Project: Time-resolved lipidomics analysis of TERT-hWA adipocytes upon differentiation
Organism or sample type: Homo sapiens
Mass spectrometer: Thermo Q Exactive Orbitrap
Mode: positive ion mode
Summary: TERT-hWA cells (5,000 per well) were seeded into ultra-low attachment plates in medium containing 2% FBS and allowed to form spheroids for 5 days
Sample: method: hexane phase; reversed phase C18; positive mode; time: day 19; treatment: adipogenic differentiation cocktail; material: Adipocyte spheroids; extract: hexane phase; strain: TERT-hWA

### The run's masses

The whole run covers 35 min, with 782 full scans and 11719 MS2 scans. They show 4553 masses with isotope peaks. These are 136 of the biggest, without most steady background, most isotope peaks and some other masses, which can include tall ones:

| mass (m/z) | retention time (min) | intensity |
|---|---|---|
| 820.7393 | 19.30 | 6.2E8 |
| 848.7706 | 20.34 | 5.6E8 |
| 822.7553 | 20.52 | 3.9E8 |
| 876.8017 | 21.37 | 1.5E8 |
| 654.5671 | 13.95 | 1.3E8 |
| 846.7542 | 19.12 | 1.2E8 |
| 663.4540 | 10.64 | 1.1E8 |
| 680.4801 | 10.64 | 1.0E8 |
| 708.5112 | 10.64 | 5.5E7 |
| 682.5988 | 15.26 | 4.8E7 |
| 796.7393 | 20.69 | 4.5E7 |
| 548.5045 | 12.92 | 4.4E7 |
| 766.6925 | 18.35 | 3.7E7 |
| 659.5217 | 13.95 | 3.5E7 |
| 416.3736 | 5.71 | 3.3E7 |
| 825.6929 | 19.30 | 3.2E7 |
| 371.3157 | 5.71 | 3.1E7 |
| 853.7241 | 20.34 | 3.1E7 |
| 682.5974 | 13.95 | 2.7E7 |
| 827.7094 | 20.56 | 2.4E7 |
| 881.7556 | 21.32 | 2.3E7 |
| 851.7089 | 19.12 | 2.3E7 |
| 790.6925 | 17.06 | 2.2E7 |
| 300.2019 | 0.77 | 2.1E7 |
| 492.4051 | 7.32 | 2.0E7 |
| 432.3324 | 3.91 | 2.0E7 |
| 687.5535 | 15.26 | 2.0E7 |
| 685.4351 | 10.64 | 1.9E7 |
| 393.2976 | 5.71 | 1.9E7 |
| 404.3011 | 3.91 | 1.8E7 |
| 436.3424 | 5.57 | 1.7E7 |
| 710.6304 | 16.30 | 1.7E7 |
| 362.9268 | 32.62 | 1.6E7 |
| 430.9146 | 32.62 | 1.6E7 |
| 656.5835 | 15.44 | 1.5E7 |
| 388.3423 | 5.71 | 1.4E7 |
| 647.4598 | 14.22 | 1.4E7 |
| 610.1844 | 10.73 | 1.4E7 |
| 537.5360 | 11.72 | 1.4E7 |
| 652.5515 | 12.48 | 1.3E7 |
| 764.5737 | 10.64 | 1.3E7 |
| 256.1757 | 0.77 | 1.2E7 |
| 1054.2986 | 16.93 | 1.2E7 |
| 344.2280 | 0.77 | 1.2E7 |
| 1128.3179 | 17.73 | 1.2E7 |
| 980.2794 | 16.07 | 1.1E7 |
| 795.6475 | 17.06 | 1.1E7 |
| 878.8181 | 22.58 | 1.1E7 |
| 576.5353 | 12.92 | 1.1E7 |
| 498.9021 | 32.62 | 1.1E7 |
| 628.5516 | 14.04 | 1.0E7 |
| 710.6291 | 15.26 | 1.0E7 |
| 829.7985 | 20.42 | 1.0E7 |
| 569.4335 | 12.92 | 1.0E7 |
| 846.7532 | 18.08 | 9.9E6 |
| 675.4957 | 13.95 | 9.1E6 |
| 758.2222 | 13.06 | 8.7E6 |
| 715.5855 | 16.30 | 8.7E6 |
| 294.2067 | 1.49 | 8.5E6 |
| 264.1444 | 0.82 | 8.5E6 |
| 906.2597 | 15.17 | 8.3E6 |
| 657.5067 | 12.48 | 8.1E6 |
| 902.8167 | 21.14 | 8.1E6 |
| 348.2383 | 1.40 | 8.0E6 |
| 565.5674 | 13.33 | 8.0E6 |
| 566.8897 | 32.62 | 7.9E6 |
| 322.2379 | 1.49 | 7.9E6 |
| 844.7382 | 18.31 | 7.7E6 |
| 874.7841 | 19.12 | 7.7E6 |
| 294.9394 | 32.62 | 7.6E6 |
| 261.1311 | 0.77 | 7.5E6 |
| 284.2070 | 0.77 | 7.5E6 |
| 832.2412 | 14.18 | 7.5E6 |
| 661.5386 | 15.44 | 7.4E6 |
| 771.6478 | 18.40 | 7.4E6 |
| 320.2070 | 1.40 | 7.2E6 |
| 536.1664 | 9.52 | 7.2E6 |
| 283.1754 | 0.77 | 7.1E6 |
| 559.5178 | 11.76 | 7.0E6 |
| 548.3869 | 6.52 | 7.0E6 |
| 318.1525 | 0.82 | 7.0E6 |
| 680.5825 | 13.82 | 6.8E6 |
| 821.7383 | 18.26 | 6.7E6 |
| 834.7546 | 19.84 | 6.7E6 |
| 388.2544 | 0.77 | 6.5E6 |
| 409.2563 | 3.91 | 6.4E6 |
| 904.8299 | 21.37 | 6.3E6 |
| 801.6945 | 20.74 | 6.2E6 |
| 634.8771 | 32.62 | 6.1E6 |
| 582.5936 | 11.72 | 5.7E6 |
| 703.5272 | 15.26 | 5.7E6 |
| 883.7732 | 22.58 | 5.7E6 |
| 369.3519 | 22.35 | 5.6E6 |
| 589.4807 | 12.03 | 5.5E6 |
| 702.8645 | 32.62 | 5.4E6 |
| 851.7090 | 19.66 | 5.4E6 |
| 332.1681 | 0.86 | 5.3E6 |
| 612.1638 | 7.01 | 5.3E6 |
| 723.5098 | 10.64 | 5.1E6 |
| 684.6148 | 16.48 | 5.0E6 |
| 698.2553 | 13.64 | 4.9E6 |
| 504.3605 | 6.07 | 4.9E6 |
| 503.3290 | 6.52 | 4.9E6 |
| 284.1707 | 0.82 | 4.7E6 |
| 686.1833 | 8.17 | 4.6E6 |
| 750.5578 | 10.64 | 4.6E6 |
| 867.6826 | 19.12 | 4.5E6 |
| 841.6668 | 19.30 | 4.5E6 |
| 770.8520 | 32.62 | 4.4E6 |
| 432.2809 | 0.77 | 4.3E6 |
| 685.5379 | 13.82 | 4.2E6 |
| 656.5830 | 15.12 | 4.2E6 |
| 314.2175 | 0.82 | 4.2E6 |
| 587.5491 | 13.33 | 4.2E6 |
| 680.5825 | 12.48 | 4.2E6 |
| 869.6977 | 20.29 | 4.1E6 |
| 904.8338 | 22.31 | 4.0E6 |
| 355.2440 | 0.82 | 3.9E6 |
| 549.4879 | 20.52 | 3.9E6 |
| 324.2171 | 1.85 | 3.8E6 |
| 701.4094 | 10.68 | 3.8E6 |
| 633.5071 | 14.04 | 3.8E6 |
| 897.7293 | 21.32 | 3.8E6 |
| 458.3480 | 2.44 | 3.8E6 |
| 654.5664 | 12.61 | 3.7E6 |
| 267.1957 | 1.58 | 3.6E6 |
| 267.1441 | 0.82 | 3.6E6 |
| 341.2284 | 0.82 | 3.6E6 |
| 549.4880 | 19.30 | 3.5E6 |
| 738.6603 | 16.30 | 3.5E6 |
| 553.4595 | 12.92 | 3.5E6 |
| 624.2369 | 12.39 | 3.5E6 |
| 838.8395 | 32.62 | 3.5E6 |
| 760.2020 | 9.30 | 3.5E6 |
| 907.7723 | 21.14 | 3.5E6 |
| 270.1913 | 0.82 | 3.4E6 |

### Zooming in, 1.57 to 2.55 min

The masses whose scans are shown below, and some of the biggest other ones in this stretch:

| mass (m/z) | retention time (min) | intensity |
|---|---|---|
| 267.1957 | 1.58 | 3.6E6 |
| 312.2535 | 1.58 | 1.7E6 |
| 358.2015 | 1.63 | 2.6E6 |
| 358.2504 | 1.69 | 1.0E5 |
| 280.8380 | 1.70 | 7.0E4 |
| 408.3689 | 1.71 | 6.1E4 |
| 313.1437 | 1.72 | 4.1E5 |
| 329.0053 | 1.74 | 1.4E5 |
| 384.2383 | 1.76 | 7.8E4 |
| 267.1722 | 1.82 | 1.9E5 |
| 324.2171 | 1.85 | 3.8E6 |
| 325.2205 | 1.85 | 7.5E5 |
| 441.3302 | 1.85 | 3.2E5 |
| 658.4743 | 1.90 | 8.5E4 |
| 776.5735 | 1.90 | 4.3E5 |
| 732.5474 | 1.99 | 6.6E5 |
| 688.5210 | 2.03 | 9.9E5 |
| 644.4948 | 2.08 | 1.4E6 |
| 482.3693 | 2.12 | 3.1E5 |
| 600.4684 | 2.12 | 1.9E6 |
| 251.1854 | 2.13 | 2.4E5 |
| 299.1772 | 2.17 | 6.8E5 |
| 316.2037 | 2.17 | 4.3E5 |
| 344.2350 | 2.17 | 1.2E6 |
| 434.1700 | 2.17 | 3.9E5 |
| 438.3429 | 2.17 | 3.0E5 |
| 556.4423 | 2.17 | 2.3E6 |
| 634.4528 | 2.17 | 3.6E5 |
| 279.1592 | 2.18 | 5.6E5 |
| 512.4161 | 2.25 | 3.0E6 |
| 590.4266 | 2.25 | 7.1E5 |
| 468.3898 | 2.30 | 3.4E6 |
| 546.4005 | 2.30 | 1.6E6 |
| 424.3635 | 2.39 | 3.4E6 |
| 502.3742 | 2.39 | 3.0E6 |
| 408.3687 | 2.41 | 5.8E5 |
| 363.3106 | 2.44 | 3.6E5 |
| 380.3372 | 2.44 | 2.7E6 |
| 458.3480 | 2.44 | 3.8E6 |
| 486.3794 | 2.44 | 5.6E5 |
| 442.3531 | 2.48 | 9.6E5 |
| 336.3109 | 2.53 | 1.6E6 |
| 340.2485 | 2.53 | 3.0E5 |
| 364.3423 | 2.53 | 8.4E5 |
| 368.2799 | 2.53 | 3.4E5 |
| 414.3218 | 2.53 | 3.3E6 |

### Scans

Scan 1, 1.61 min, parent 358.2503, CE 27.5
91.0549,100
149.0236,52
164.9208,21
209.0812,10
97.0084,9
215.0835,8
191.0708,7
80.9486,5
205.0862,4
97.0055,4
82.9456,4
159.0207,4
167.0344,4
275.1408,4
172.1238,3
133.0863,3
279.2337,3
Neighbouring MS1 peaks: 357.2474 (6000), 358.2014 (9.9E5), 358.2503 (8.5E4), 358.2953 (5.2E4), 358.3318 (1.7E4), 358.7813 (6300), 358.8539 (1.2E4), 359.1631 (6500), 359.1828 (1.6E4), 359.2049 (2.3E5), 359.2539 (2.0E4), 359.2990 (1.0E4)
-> Small ions: 91.0549 C7H7+. Commonly read as 91.0549 (benzyl or tropylium), though other structures fit. Tentative formulas, best first: C19H37NO3P+ 0.11. The spectrum may be mixed.

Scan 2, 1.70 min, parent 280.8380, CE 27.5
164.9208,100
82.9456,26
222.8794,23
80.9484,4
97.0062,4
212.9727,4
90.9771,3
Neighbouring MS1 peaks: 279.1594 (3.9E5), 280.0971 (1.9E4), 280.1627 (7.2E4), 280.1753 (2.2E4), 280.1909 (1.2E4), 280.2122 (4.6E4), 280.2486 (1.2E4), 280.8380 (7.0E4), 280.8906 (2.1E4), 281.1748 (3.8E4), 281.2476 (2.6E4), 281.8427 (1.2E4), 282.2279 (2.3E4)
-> Reads as inorganic or metal-containing ion. (p = 0.80) The spectrum may be mixed.

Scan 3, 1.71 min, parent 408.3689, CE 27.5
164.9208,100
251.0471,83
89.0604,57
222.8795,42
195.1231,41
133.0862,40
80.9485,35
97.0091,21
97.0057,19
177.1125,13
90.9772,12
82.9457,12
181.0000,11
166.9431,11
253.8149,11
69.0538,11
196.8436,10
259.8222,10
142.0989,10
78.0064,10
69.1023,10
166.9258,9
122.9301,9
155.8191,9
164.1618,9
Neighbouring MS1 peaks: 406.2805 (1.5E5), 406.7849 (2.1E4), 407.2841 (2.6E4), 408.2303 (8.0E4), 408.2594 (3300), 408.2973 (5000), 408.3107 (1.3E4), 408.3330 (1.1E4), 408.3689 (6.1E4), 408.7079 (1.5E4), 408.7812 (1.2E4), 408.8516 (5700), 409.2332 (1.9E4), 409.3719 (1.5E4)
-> Tentative composition C22H50NO5+. This spectrum alone may not be enough to confirm it. Much of the strong signal is not assigned to this ion. The spectrum may be mixed.

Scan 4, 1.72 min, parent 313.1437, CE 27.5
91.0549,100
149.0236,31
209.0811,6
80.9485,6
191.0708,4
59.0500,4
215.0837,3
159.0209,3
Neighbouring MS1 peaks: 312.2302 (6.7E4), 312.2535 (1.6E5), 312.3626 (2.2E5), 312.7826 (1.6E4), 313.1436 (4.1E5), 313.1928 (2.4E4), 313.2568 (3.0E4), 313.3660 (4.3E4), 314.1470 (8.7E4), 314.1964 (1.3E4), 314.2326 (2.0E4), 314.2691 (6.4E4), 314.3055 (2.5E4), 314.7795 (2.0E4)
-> [M+H]+ of C19H20O4; probably Benzyl butyl phthalate, CCCCOC(=O)c1ccccc1C(=O)OCc1ccccc1 or a near isomer. (p = 0.83). Likely class: Benzene and substituted derivatives.
Annotated peaks:
- 209.0811 C11H13O4+
- 149.0236 C8H5O3+
- 91.0549 C7H7+

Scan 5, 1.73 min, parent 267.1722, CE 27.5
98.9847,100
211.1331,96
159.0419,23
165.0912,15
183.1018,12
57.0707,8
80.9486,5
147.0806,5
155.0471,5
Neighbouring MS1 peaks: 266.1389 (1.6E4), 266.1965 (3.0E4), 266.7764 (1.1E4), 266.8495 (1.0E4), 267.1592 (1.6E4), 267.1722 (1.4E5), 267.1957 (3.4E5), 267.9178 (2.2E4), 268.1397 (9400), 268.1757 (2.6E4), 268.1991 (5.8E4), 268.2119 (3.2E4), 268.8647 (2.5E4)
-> Tentative composition C12H28O4P+. This spectrum alone may not be enough to confirm it. Much of the strong signal is not assigned to this ion. The spectrum may be mixed.

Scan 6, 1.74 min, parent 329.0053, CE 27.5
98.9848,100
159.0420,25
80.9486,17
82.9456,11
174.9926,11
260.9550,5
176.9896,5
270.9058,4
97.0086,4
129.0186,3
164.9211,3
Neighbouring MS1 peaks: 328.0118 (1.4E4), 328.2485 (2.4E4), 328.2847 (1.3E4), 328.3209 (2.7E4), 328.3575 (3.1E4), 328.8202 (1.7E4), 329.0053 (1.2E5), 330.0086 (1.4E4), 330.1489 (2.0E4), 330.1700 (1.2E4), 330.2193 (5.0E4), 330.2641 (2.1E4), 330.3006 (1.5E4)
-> Tentative composition C9H19Cl3O4P+. What was isolated is the M+2 isotope of that ion.

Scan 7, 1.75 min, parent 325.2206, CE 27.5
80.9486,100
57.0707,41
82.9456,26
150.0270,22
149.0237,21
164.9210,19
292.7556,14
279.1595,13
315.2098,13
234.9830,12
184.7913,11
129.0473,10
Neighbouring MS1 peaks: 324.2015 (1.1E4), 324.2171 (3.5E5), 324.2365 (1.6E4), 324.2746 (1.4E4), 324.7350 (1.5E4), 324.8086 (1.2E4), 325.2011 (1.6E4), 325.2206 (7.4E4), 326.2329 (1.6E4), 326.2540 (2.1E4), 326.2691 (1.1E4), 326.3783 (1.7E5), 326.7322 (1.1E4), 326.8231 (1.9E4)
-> Ion formula C18H30NO4+; adduct and structure open. What was isolated is the M+1 isotope of that ion.

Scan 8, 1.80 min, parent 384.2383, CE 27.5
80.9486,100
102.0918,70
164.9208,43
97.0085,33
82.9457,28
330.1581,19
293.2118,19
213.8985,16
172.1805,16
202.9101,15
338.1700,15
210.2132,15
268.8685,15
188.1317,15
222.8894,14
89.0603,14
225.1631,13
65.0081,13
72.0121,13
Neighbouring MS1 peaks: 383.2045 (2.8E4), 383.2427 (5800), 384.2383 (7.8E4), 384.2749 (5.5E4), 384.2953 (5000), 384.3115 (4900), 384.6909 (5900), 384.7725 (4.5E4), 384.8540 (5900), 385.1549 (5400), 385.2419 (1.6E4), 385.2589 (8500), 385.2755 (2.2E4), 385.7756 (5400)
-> Small ions: 102.0918 C5H12NO+, 89.0603 C4H9O2+. The spectrum may be mixed.

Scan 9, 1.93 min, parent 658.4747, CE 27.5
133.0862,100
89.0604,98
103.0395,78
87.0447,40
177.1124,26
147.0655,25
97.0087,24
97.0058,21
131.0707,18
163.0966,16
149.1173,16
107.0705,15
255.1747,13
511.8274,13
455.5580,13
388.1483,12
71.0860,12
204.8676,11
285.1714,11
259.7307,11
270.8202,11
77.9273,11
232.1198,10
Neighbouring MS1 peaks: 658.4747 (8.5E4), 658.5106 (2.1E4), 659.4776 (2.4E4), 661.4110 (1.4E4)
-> Ion C32H68NO12+, likely [M+NH4]+ of C32H64O12; structure open. (p = 0.95). Likely class: Carboxylic acids and derivatives.
Annotated peaks:
- 285.1714 C15H25O5+
- 255.1747 C18H23O+
- 232.1198 C10H18NO5+
- 177.1124 C8H17O4+
- 163.0966 C7H15O4+
- 149.1173 C7H17O3+
- 147.0655 C6H11O4+
- 133.0862 C6H13O3+
- 131.0707 C6H11O3+
- 107.0705 C4H11O3+
- 103.0395 C4H7O3+
- 89.0604 C4H9O2+
- 87.0447 C4H7O2+
- 71.0860 C5H11+
Ranked candidates for C32H64O12 [M+NH4]+:
- CCCCCCCCCCCCOCCOCCOCCOCCOCCOCCOCCOCCOCCOCC(=O)O, p=0.08
- CCCCCCCCOCCOCCOCCOCCOCCOCCOCCOCCOCCOCC(=O)OC(C)(C)C, p=0.07
- something else, p=0.85

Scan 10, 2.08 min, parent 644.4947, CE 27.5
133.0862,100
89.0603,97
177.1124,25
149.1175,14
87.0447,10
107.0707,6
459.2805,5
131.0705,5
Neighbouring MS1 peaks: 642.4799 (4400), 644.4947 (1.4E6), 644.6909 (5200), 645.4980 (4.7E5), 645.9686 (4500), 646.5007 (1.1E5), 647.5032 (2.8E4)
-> Ion C32H70NO11+, likely [M+NH4]+ of C32H66O11; structure open. (p = 0.88). Likely class: Organooxygen compounds.
Annotated peaks:
- 459.2805 C20H43O11+
- 177.1124 C8H17O4+
- 149.1175 C7H17O3+
- 133.0862 C6H13O3+
- 131.0705 C6H11O3+
- 107.0707 C4H11O3+
- 89.0603 C4H9O2+
- 87.0447 C4H7O2+
Ranked candidates for C32H66O11 [M+NH4]+:
- CCCCCCCCCCCCOCCOCCOCCOCCOCCOCCOCCOCCOCCOCCO, p=0.37
- CC(C)CC(C)CC(CC(C)C)OCCOCCOCCOCCOCCOCCOCCOCCOCCOCCO, p=0.06
- CCCCCCCCCCC(C)OCCOCCOCCOCCOCCOCCOCCOCCOCCOCCO (in silico), p=0.04
- something else, p=0.53

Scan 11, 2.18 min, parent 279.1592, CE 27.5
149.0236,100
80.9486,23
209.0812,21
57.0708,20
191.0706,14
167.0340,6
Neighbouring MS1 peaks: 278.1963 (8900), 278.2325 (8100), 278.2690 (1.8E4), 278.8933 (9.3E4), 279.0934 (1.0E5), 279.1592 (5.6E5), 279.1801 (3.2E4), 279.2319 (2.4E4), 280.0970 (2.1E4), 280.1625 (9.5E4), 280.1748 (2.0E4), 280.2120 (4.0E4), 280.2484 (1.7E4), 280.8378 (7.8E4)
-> Ion C16H23O4+, likely [M+H]+ of C16H22O4; structure open. (p = 0.95). Likely class: Benzene and substituted derivatives.
Annotated peaks:
- 209.0812 C11H13O4+ loss of C5H10
- 191.0706 C11H11O3+ loss of C5H12O
- 167.0340 C8H7O4+
- 149.0236 C8H5O3+
- 57.0708 C4H9+
Ranked candidates for C16H22O4 [M+H]+:
- 2-O-pentan-2-yl 1-O-propyl benzene-1,2-dicarboxylate, CCCOC(=O)c1ccccc1C(=O)OC(C)CCC, p=0.06
- Dibutyl phthalate, CCCCOC(=O)c1ccccc1C(=O)OCCCC, p=0.04
- Diisobutyl phthalate, CC(C)COC(=O)c1ccccc1C(=O)OCC(C)C, p=0.03
- something else, p=0.87

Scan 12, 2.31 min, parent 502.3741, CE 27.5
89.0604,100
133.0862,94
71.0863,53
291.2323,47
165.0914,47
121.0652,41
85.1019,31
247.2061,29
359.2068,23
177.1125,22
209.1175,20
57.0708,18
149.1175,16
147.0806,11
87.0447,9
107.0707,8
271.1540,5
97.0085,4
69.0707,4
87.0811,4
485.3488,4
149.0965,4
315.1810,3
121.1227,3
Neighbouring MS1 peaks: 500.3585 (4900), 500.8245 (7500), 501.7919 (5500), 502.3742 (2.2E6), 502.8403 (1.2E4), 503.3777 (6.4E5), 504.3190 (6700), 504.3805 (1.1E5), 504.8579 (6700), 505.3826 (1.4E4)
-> Ion formula C27H52NO7+; adduct and structure open. (p = 1.00). Likely class: Benzene and substituted derivatives.
Annotated peaks:
- 359.2068 C18H31O7+
- 247.2061 C17H27O+
- 209.1175 C12H17O3+
- 165.0914 C10H13O2+
- 149.1175 C7H17O3+
- 147.0806 C10H11O+
- 121.0652 C8H9O+
- 107.0707 C4H11O3+
- 87.0811 C5H11O+
- 87.0447 C4H7O2+
- 85.1019 C6H13+
- 71.0863 C5H11+
- 69.0707 C5H9+
- 57.0708 C4H9+

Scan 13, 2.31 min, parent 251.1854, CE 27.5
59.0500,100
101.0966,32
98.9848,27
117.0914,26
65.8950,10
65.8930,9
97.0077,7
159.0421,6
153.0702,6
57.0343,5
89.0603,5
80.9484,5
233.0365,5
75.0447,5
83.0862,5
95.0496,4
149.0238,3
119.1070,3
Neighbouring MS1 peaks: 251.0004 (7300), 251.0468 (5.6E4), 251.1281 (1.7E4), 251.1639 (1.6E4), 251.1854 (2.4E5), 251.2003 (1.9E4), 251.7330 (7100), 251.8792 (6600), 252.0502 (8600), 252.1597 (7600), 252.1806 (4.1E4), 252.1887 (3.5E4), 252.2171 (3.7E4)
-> Ion C12H27O5+, likely [M+H]+ of C12H26O5; structure open. (p = 0.97). Likely class: Organooxygen compounds.
Annotated peaks:
- 117.0914 C6H13O2+
- 101.0966 C6H13O+
- 89.0603 C4H9O2+
- 83.0862 C6H11+
- 75.0447 C3H7O2+
- 59.0500 C3H7O+
- 57.0343 C3H5O+
Ranked candidates for C12H26O5 [M+H]+:
- Tetrapropylene glycol, CC(O)COC(C)COC(C)COC(C)CO, p=0.31
- 1-[2-[2-(2-hydroxypropoxy)propoxy]propoxy]propan-2-ol, CC(O)COCC(C)OCC(C)OCC(C)O, p=0.06
- 3-[3-[3-(3-hydroxypropoxy)propoxy]propoxy]propan-1-ol, OCCCOCCCOCCCOCCCO, p=0.05
- CC(O)COC(C)COCC(C)OCC(C)O, p=0.03
- something else, p=0.55

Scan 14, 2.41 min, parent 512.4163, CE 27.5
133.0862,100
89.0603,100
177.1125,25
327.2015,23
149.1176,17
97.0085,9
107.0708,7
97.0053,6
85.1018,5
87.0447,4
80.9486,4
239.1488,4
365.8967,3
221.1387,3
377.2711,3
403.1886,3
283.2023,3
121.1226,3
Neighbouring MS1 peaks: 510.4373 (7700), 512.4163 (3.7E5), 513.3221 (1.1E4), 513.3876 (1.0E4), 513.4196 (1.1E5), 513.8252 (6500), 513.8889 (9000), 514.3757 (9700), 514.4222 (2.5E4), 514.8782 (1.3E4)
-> Ion C26H58NO8+, likely [M+NH4]+ of C26H54O8; structure open. (p = 0.93). Likely class: Organooxygen compounds.
Annotated peaks:
- 177.1125 C8H17O4+
- 149.1176 C7H17O3+
- 133.0862 C6H13O3+
- 107.0708 C4H11O3+
- 89.0603 C4H9O2+
- 87.0447 C4H7O2+
- 85.1018 C6H13+
Ranked candidates for C26H54O8 [M+NH4]+:
- Dodecylheptaglycol, CCCCCCCCCCCCOCCOCCOCCOCCOCCOCCOCCO, p=0.32
- CCCCCCCCCCC(C)OCCOCCOCCOCCOCCOCCOCCO (in silico), p=0.04
- something else, p=0.64

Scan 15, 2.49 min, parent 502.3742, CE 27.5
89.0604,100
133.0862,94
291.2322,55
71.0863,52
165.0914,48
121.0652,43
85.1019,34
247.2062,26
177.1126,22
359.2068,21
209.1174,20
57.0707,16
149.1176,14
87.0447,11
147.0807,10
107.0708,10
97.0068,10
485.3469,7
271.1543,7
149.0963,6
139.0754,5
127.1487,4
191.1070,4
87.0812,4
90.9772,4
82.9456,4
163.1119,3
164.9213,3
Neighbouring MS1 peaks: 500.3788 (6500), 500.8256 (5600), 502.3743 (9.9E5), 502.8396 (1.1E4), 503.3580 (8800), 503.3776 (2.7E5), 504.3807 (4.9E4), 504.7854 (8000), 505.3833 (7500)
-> Ion formula C27H52NO7+; adduct and structure open. (p = 1.00). Likely class: Benzene and substituted derivatives.
Annotated peaks:
- 359.2068 C18H31O7+
- 271.1543 C14H23O5+
- 247.2062 C17H27O+
- 209.1174 C12H17O3+
- 165.0914 C10H13O2+
- 149.1176 C7H17O3+
- 149.0963 C10H13O+
- 147.0807 C10H11O+
- 139.0754 C8H11O2+
- 127.1487 C9H19+
- 121.0652 C8H9O+
- 107.0708 C4H11O3+
- 87.0447 C4H7O2+
- 85.1019 C6H13+
- 71.0863 C5H11+
- 57.0707 C4H9+

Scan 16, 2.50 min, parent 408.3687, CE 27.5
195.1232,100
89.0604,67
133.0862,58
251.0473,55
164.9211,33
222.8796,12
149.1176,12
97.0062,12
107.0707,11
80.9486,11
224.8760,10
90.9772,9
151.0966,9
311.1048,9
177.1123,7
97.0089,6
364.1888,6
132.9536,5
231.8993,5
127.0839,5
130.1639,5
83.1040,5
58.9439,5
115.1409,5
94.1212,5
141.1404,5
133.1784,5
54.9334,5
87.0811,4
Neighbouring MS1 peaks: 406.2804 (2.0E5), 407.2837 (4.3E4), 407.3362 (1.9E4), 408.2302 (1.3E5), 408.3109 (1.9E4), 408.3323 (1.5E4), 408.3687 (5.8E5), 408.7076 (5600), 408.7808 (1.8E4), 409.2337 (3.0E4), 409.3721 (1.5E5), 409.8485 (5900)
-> Tentative composition C22H50NO5+. (p = 0.64).
Annotated peaks:
- 195.1232 C8H19O5+
- 151.0966 C6H15O4+
- 149.1176 C7H17O3+
- 107.0707 C4H11O3+
- 87.0811 C5H11O+
Ranked candidates for C22H46O5 [M+NH4]+:
- 2-[2-[2-(2-tetradecoxyethoxy)ethoxy]ethoxy]ethanol, CCCCCCCCCCCCCCOCCOCCOCCOCCO, p=0.39
- CCCCCCCCCCCCC(C)OCCOCCOCCOCCO (in silico), p=0.03
- something else, p=0.58

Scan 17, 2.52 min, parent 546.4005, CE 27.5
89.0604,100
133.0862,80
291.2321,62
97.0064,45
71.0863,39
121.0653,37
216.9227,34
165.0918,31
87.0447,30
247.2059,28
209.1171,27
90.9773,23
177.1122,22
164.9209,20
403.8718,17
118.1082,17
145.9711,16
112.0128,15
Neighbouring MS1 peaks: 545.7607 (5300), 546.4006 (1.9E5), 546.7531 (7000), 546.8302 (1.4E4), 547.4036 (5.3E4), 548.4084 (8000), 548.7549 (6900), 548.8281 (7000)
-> Ion C29H56NO8+, likely [M+NH4]+ of C29H52O8; structure open. (p = 0.93). Likely class: Phenol ethers.
Annotated peaks:
- 291.2321 C19H31O2+
- 247.2059 C17H27O+
- 165.0918 C10H13O2+
- 121.0653 C8H9O+
- 87.0447 C4H7O2+
- 71.0863 C5H11+
Ranked candidates for C29H52O8 [M+NH4]+:
- CCCCCCCCCc1ccc(OCCOCCOCCOCCOCCOCCOCCO)cc1, p=0.49
- CCCCCCC(C)(C)c1ccc(OCCOCCOCCOCCOCCOCCOCCO)cc1, p=0.06
- CCC(C)CCC(CC)c1ccc(OCCOCCOCCOCCOCCOCCOCCO)cc1, p=0.05
- CC(C)CCCCCCc1ccc(OCCOCCOCCOCCOCCOCCOCCO)cc1, p=0.03
- something else, p=0.37

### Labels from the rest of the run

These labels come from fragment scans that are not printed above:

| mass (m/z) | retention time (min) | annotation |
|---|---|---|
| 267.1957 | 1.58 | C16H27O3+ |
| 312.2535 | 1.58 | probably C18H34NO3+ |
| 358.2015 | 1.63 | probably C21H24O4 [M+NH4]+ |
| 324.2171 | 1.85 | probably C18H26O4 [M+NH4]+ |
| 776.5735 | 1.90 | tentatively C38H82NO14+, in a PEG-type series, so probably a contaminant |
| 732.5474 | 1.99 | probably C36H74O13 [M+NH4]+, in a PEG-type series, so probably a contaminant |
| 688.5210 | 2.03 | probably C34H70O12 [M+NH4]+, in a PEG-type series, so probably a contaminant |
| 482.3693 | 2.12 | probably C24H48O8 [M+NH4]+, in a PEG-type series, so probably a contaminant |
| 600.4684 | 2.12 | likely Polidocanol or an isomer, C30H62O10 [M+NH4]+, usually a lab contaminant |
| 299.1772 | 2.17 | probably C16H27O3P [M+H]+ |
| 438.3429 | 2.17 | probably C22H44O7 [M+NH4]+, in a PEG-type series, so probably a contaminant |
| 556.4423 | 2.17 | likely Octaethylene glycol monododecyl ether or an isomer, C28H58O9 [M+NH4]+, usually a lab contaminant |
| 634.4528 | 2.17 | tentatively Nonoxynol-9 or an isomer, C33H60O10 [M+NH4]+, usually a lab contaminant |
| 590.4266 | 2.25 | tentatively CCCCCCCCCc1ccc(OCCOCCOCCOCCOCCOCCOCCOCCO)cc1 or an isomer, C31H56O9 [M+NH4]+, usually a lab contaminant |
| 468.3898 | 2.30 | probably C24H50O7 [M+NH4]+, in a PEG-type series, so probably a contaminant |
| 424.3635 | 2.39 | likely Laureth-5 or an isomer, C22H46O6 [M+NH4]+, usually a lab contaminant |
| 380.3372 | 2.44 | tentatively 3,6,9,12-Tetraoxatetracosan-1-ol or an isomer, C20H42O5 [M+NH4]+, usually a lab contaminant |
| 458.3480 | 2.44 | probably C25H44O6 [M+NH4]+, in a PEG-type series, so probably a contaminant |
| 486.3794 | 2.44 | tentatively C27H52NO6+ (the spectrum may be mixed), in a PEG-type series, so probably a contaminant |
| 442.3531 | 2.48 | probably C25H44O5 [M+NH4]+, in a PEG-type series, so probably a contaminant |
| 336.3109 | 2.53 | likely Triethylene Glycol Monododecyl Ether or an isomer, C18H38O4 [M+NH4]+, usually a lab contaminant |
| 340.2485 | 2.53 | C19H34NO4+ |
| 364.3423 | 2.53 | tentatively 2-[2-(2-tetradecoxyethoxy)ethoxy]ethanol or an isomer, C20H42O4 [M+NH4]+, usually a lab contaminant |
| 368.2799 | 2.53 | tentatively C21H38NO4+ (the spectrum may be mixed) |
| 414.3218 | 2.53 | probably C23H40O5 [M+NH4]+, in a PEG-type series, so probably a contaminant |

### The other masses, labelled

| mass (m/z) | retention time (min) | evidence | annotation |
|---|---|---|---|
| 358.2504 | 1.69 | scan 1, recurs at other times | unlabelled (perhaps background, or a peak's tail) |
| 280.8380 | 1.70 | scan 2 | probably an inorganic or metal-containing ion |
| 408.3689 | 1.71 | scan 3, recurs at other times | tentatively C22H50NO5+ (the spectrum may be mixed) (perhaps background, or a peak's tail) |
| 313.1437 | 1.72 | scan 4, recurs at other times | likely Benzyl butyl phthalate or an isomer, C19H20O4 [M+H]+, usually a lab contaminant (perhaps background, or a peak's tail) |
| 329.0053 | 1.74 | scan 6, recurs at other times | perhaps an isotope peak of C9H19Cl3O4P+ (perhaps background, or a peak's tail) |
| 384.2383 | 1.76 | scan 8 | unlabelled |
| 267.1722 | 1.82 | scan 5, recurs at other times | tentatively C12H28O4P+ (the spectrum may be mixed) (perhaps background, or a peak's tail) |
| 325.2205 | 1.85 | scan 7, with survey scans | probably an isotope peak of 324.2171 |
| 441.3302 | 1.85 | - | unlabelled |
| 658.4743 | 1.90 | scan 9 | probably C32H64O12 [M+NH4]+ |
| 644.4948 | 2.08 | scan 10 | probably C32H66O11 [M+NH4]+, in a PEG-type series, so probably a contaminant |
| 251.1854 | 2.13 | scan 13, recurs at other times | probably C12H26O5 [M+H]+ (perhaps background, or a peak's tail) |
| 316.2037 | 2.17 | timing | probably [M+NH4]+ of the molecule that gives 299.1772 (C16H27O3P) |
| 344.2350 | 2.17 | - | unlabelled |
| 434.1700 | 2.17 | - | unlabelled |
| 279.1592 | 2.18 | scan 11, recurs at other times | probably C16H22O4 [M+H]+ (perhaps background, or a peak's tail) |
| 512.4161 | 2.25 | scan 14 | probably C26H54O8 [M+NH4]+, in a PEG-type series, so probably a contaminant |
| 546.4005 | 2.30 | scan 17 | probably C29H52O8 [M+NH4]+, in a PEG-type series, so probably a contaminant |
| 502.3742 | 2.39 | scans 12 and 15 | C27H52NO7+, in a PEG-type series, so probably a contaminant |
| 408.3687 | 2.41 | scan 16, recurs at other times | tentatively C22H50NO5+ (perhaps background, or a peak's tail) |
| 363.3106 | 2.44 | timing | probably [M+H]+ of the molecule that gives 380.3372 (tentatively 3,6,9,12-Tetraoxatetracosan-1-ol or an isomer), usually a lab contaminant |

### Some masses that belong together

- At 2.17 min, 2 masses probably come from one molecule, C16H27O3P: 299.1772 [M+H]+ and 316.2037 [M+NH4]+.
- At 2.44 min, 2 masses probably come from one molecule, tentatively 3,6,9,12-Tetraoxatetracosan-1-ol or an isomer (C20H42O5), usually a lab contaminant: 380.3372 [M+NH4]+ and 363.3106 [M+H]+.